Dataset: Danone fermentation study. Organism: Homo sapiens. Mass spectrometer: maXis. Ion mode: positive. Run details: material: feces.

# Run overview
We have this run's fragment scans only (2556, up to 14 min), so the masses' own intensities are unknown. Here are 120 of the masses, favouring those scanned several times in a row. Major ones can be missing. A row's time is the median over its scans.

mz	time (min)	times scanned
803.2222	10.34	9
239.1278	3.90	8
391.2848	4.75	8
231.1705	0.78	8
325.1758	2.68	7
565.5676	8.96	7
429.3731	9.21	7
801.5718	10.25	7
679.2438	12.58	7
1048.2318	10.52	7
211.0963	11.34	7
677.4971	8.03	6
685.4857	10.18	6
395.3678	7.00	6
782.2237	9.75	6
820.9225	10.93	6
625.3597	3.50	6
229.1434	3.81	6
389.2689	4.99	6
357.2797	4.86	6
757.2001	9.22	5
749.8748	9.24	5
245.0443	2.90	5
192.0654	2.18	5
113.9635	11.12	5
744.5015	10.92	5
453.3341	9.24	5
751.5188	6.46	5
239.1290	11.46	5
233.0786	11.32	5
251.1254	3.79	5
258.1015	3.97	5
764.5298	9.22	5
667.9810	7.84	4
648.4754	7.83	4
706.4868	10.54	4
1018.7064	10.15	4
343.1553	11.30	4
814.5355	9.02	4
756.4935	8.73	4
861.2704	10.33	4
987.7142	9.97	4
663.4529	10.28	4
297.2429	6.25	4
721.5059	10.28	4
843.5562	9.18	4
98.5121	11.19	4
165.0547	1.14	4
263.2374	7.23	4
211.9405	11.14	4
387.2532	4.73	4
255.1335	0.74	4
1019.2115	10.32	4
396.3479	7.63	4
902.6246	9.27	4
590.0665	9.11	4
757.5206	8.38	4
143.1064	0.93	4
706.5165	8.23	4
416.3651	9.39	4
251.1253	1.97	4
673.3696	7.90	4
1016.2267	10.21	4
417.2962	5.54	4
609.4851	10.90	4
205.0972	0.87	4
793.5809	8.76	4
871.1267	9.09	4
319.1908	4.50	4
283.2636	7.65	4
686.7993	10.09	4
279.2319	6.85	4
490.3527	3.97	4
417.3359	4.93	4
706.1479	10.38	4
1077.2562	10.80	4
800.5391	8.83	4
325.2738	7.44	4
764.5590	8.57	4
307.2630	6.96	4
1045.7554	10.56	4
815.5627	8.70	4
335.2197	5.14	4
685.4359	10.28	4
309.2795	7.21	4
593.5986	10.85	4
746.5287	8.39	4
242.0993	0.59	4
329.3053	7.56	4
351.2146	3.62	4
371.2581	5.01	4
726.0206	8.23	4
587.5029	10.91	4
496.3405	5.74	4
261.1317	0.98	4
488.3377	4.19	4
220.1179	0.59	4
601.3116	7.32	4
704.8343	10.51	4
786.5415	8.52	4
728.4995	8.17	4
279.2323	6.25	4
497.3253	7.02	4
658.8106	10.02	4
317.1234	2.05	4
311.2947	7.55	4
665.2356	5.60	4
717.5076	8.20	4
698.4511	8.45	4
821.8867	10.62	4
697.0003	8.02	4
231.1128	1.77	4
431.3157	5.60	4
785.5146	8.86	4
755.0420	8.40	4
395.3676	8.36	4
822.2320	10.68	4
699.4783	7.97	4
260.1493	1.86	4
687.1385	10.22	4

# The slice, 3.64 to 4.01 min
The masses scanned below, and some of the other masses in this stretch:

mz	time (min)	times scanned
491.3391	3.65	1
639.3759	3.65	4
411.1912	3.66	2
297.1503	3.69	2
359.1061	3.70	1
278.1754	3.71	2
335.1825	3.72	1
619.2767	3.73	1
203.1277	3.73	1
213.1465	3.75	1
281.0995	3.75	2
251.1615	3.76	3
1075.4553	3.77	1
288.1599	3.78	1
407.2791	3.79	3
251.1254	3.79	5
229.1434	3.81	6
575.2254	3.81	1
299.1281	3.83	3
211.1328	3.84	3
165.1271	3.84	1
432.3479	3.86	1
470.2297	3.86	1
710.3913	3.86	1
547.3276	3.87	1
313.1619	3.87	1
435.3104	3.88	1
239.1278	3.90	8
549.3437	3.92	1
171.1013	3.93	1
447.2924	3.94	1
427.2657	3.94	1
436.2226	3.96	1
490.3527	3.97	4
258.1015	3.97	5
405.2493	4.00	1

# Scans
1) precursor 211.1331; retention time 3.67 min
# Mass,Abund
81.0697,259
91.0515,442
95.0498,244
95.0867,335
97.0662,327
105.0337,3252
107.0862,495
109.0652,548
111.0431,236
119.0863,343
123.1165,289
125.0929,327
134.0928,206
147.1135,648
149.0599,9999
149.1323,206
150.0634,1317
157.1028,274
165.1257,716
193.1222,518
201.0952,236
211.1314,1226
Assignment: C12H19O3+; most likely C12H18O3 as [M+H]+. No structure assigned. (p = 0.92).
Peaks:
- 211.1314 C12H19O3+ precursor
- 193.1222 C12H17O2+ loss of H2O
- 149.0599 C9H9O2+
- 109.0652 C7H9O+
- 107.0862 C8H11+
- 105.0337 C7H5O+

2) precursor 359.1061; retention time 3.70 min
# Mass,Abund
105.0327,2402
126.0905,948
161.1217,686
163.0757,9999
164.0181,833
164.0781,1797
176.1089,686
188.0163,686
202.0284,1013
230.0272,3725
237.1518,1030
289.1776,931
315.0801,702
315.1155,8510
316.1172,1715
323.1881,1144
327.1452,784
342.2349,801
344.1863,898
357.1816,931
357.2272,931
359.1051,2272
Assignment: Losses from the precursor: CO2 to 315.1155. Formula candidates: C18H19N2O4S+ 0.61; C12H20N2NaO9+ 0.19. If right, neutral C18H18N2O4S, [M+H]+. Assuming C18H19N2O4S+: assigned ions: 315.1155 C17H19N2O2S+, 315.0801 C16H15N2O3S+, 230.0272 C12H8NO2S+, 188.0163 C10H6NOS+, 163.0757 C10H11O2+, 126.0905 C7H12NO+, 105.0327 C7H5O+. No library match.

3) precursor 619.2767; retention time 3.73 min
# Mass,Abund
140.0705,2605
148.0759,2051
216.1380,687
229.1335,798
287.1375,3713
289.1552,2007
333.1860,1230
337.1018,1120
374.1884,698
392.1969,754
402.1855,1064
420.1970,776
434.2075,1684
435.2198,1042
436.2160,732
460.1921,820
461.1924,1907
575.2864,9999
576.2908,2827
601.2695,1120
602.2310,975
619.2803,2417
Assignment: C33H39N4O8+; most likely C33H38N4O8 as [M+H]+. No structure assigned. (p = 0.93).
Ranked candidates for C33H38N4O8 [M+H]+:
- C=CC1=C(C)C(Cc2[nH]c(C3c4[nH]c(CC5NC(=O)C(C)=C5CCO)c(C)c4C(=O)C3C(=O)O)c(CCC(=O)O)c2C)NC1=O (in silico), p=0.16
- none of these, p=0.84
Peaks:
- 619.2803 C33H39N4O8+ precursor
- 575.2864 C32H39N4O6+ loss of CO2
- 461.1924 C23H29N2O8+
- 460.1921 C31H26NO3+
- 435.2198 C30H29NO2+•
- 434.2075 C25H28N3O4+
- 420.1970 C29H26NO2+
- 402.1855 C17H28N3O8+
- 392.1969 C23H26N3O3+
- 374.1884 C28H24N+
- 333.1860 C23H25O2+
- 289.1552 C16H21N2O3+
- 287.1375 C16H19N2O3+
- 229.1335 C14H17N2O+
- 216.1380 C14H18NO+
- 148.0759 C9H10NO+
- 140.0705 C7H10NO2+

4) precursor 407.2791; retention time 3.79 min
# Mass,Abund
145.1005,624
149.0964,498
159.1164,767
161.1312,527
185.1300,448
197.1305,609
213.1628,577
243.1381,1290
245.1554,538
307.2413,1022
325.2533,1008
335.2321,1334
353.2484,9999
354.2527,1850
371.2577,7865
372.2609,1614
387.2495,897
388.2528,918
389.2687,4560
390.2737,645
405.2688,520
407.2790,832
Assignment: [M+H]+ of C24H38O5; best candidate, uncertain: 3-alpha-7-beta-12-keto, CC(CCC(=O)O)C1CCC2C3C(O)CC4CC(O)CCC4(C)C3CC(=O)C12C. (p = 0.56). Likely class: Steroids and steroid derivatives.
Ranked candidates for C24H38O5 [M+H]+:
- 3-alpha-7-beta-12-keto, CC(CCC(=O)O)C1CCC2C3C(O)CC4CC(O)CCC4(C)C3CC(=O)C12C, p=0.56
- 3alpha,12beta-Dihydroxy-11-oxo-5beta-cholan-24-oic Acid, CC(CCC(=O)O)C1CCC2C3CCC4CC(O)CCC4(C)C3C(=O)C(O)C12C, p=0.05
- CC(CCC(=O)O)C1CC(=O)C2C3CCC4CC(O)CCC4(C)C3CC(O)C12C, p=0.04
- none of these, p=0.35
Peaks:
- 407.2790 C24H39O5+ precursor
- 389.2687 C24H37O4+ loss of H2O
- 371.2577 C24H35O3+ loss of 2 H2O
- 353.2484 C24H33O2+ loss of 3 H2O
- 325.2533 C23H33O+
- 307.2413 C23H31+
- 213.1628 C16H21+
- 159.1164 C12H15+
- 149.0964 C10H13O+
- 145.1005 C11H13+

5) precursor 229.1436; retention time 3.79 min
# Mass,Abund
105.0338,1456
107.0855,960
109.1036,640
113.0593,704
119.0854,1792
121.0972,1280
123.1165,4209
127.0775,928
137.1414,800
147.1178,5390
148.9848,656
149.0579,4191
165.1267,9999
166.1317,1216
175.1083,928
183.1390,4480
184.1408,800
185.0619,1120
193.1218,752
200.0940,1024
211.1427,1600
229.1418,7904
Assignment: Composition C12H21O4+; not identified further.

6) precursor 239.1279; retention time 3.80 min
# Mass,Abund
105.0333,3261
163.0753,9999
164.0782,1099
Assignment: C13H19O4+; most likely C13H18O4 as [M+H]+. No structure assigned. (p = 1.00).
Peaks:
- 163.0753 C10H11O2+ loss of C3H8O2
- 105.0333 C7H5O+

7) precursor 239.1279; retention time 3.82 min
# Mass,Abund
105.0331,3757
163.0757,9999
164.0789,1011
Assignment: C13H19O4+; most likely C13H18O4 as [M+H]+. No structure assigned. (p = 1.00). Likely class: Benzene and substituted derivatives.
Peaks:
- 163.0757 C10H11O2+ loss of C3H8O2
- 105.0331 C7H5O+

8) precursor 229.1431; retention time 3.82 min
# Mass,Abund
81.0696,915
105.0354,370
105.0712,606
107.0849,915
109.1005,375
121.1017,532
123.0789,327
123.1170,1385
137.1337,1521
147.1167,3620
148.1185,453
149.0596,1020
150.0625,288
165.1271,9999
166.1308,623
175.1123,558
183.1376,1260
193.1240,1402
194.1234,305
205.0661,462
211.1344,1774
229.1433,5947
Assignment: Tentatively the lipid FA 12:2;O2 (C12H20O4, [M+H]+). (p = 0.52).
Peaks:
- 229.1433 C12H21O4+ precursor
- 183.1376 C11H19O2+ loss of CH2O2
- 175.1123 C12H15O+ loss of 3 H2O
- 165.1271 C11H17O+ loss of CH2O2 + H2O
- 149.0596 C9H9O2+
- 147.1167 C11H15+
- 123.1170 C9H15+
- 121.1017 C9H13+
- 107.0849 C8H11+
- 81.0696 C6H9+

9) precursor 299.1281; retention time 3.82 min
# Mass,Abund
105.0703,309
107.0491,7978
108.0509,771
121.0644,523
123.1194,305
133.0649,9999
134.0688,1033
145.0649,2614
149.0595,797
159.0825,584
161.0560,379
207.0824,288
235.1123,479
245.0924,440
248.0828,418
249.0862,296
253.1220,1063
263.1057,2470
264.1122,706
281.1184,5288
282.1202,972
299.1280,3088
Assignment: Level 2: Enterolactone | C18H18O4 | [M+H]+ | O=C1OCC(Cc2cccc(O)c2)C1Cc1cccc(O)c1 Regioisomers cannot be ruled out by MS2.
Peaks:
- 299.1280 C18H19O4+ precursor
- 263.1057 C18H15O2+ loss of 2 H2O
- 253.1220 C17H17O2+ loss of CH2O2
- 235.1123 C17H15O+ loss of CH2O2 + H2O
- 149.0595 C9H9O2+
- 145.0649 C10H9O+
- 133.0649 C9H9O+
- 121.0644 C8H9O+
- 107.0491 C7H7O+ from *Cc1cccc(O)c1
- 105.0703 C8H9+

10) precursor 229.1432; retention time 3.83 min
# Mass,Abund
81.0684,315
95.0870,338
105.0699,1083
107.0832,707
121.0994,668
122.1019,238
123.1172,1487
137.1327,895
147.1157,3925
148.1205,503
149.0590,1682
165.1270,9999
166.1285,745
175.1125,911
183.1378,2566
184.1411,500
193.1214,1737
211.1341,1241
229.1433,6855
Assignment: Tentatively the lipid FA 12:2;O2 (C12H20O4, [M+H]+). (p = 0.52).
Peaks:
- 229.1433 C12H21O4+ precursor
- 193.1214 C12H17O2+ loss of 2 H2O
- 183.1378 C11H19O2+ loss of CH2O2
- 175.1125 C12H15O+ loss of 3 H2O
- 165.1270 C11H17O+ loss of CH2O2 + H2O
- 149.0590 C9H9O2+
- 147.1157 C11H15+
- 137.1327 C10H17+ loss of C2H4O4
- 123.1172 C9H15+
- 105.0699 C8H9+

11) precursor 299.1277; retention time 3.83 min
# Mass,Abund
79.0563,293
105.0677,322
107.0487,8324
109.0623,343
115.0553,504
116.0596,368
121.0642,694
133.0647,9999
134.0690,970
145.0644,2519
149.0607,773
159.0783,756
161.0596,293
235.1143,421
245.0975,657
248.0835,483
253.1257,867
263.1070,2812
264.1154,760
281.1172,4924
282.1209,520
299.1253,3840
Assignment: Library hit: Enterolactone; C18H18O4; [M+H]+; O=C1OCC(Cc2cccc(O)c2)C1Cc1cccc(O)c1.
Peaks:
- 299.1253 C18H19O4+ precursor
- 281.1172 C18H17O3+ loss of H2O
- 263.1070 C18H15O2+ loss of 2 H2O
- 161.0596 C10H9O2+
- 145.0644 C10H9O+
- 133.0647 C9H9O+
- 121.0642 C8H9O+
- 107.0487 C7H7O+ from *Cc1cccc(O)c1

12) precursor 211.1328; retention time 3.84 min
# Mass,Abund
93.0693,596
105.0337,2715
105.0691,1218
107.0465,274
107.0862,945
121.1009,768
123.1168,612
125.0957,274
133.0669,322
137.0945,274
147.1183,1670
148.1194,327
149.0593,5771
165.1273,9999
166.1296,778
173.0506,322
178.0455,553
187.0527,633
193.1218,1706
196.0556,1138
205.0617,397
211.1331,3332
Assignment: Comes out with scan 8, and the two masses fit one molecule, C12H20O4, as [M+H]+ there and [M+H-H2O]+ here. That would make the ion C12H19O3+.
Peaks:
- 211.1331 C12H19O3+ precursor
- 193.1218 C12H17O2+ loss of H2O
- 165.1273 C11H17O+ loss of CH2O2
- 149.0593 C9H9O2+
- 123.1168 C9H15+ loss of C3H4O3
- 121.1009 C9H13+ loss of C3H6O3
- 107.0862 C8H11+
- 105.0691 C8H9+
- 105.0337 C7H5O+
- 93.0693 C7H9+

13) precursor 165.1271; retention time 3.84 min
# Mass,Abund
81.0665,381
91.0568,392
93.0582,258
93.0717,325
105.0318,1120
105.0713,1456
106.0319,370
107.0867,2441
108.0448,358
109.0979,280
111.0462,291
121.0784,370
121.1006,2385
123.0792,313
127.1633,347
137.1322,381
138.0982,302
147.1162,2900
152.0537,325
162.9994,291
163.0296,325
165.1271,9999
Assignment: Composition C11H17O+; not identified further. May be an in-source fragment.

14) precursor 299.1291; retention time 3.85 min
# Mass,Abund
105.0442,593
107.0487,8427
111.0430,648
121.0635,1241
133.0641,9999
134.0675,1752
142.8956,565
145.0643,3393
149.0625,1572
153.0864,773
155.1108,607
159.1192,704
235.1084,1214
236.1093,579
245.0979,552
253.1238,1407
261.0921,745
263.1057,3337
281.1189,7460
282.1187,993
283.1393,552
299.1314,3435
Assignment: [M+H]+ of C18H18O4; a weak lead is Enterolactone, O=C1OCC(Cc2cccc(O)c2)C1Cc1cccc(O)c1 or something close to it. This scan alone may not settle the call. (p = 0.64).
Ranked candidates for C18H18O4 [M+H]+:
- Enterolactone, O=C1OCC(Cc2cccc(O)c2)C1Cc1cccc(O)c1, p=0.29
- 3,4-bis[(4-hydroxyphenyl)methyl]oxolan-2-one, O=C1OCC(Cc2ccc(O)cc2)C1Cc1ccc(O)cc1, p=0.07
- none of these, p=0.64
Peaks:
- 263.1057 C18H15O2+ loss of 2 H2O
- 145.0643 C10H9O+
- 133.0641 C9H9O+
- 111.0430 C6H7O2+
- 107.0487 C7H7O+

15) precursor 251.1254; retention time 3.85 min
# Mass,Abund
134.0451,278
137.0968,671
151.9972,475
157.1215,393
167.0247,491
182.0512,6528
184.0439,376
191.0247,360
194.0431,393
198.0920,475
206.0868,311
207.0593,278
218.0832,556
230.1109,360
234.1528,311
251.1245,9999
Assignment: Elutes with scan 8, and together they fit one molecule, C12H20O4, as [M+H]+ there and [M+Na]+ here. That would make the ion C12H20NaO4+.

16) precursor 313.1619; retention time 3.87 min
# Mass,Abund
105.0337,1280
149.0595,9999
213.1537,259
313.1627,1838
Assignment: No formula scored well. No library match.

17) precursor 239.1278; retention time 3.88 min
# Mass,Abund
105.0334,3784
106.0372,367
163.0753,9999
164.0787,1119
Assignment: C13H19O4+; most likely C13H18O4 as [M+H]+. No structure assigned. (p = 1.00). Likely class: Benzene and substituted derivatives.
Ranked candidates for C13H18O4 [M+H]+:
- 1-(2-hydroxypropoxy)propan-2-yl benzoate, CC(O)COCC(C)OC(=O)c1ccccc1, p=0.19
- 1-(1-hydroxypropan-2-yloxy)propan-2-yl benzoate, CC(CO)OCC(C)OC(=O)c1ccccc1, p=0.09
- 2-(2-hydroxypropoxy)propyl benzoate, CC(O)COC(C)COC(=O)c1ccccc1, p=0.08
- 3-(3-hydroxypropoxy)propyl benzoate, O=C(OCCCOCCCO)c1ccccc1, p=0.06
- 2-(1-hydroxypropan-2-yloxy)propyl benzoate, CC(CO)OC(C)COC(=O)c1ccccc1, p=0.04
- none of these, p=0.54
Peaks:
- 163.0753 C10H11O2+ loss of C3H8O2
- 105.0334 C7H5O+

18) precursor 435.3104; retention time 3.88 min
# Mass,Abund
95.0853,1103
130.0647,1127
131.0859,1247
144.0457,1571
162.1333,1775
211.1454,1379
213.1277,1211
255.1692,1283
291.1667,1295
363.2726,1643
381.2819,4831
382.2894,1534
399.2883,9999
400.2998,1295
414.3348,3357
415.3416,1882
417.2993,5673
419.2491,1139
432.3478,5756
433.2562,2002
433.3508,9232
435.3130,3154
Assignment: Composition C26H43O5+; not identified further.

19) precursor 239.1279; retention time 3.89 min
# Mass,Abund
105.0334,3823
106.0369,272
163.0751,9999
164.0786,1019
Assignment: C13H19O4+; most likely C13H18O4 as [M+H]+. No structure assigned. (p = 1.00). Likely class: Benzene and substituted derivatives.
Peaks:
- 163.0751 C10H11O2+ loss of C3H8O2
- 105.0334 C7H5O+

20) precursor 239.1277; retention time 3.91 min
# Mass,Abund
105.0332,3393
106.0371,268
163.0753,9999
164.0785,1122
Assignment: C13H19O4+; most likely C13H18O4 as [M+H]+. No structure assigned. (p = 1.00).
Peaks:
- 163.0753 C10H11O2+ loss of C3H8O2
- 105.0332 C7H5O+

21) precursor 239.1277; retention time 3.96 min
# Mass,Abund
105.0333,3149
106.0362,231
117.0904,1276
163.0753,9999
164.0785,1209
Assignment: C13H19O4+; most likely C13H18O4 as [M+H]+. No structure assigned. (p = 1.00).
Peaks:
- 163.0753 C10H11O2+ loss of C3H8O2
- 117.0904 C6H13O2+
- 105.0333 C7H5O+

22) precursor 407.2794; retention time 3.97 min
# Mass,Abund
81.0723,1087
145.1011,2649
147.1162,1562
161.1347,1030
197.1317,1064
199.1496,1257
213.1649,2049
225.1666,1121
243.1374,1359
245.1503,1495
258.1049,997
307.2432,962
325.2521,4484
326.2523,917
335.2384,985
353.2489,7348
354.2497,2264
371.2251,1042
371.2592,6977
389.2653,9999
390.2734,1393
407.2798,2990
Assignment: Composition C24H39O5+; not identified further. This scan alone may not settle the call.

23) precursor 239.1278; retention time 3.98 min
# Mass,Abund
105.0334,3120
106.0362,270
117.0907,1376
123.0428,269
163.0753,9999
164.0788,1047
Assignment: C13H19O4+; most likely C13H18O4 as [M+H]+. No structure assigned. (p = 1.00).
Peaks:
- 163.0753 C10H11O2+ loss of C3H8O2
- 117.0907 C6H13O2+
- 105.0334 C7H5O+

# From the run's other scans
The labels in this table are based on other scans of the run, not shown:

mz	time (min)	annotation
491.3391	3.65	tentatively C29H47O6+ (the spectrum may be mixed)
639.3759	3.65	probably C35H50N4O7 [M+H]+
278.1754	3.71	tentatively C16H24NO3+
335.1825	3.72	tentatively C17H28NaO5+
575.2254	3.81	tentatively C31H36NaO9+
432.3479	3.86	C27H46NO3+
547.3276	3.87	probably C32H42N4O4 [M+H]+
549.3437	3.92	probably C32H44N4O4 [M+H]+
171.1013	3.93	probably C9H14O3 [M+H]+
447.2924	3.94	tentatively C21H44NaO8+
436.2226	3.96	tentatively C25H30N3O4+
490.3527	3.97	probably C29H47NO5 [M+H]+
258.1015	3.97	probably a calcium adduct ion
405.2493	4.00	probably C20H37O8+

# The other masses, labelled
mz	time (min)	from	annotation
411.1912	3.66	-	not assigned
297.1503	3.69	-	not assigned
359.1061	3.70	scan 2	not assigned
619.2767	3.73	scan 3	probably C33H38N4O8 [M+H]+
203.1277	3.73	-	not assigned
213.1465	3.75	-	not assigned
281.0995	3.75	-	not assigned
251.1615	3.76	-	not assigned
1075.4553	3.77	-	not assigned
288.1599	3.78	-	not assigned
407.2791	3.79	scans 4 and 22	tentatively 3-alpha-7-beta-12-keto, C24H38O5 [M+H]+
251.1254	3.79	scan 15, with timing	probably [M+Na]+ of the molecule that gives 229.1434 (tentatively FA 12:2;O2)
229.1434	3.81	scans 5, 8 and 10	tentatively FA 12:2;O2, C12H20O4 [M+H]+
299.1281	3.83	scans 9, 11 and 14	putatively Enterolactone, C18H18O4 [M+H]+
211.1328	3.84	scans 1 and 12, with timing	probably [M+H-H2O]+ of the molecule that gives 229.1434 (tentatively FA 12:2;O2)
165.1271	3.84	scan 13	probably C11H17O+
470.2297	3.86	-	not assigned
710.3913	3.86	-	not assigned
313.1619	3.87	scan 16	not assigned
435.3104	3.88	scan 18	probably C26H43O5+
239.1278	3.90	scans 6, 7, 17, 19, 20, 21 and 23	probably C13H18O4 [M+H]+
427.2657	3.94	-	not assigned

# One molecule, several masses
- At 3.81 min, 3 masses probably come from one molecule, tentatively FA 12:2;O2 (C12H20O4): 229.1434 [M+H]+, 251.1254 [M+Na]+ and 211.1328 [M+H-H2O]+.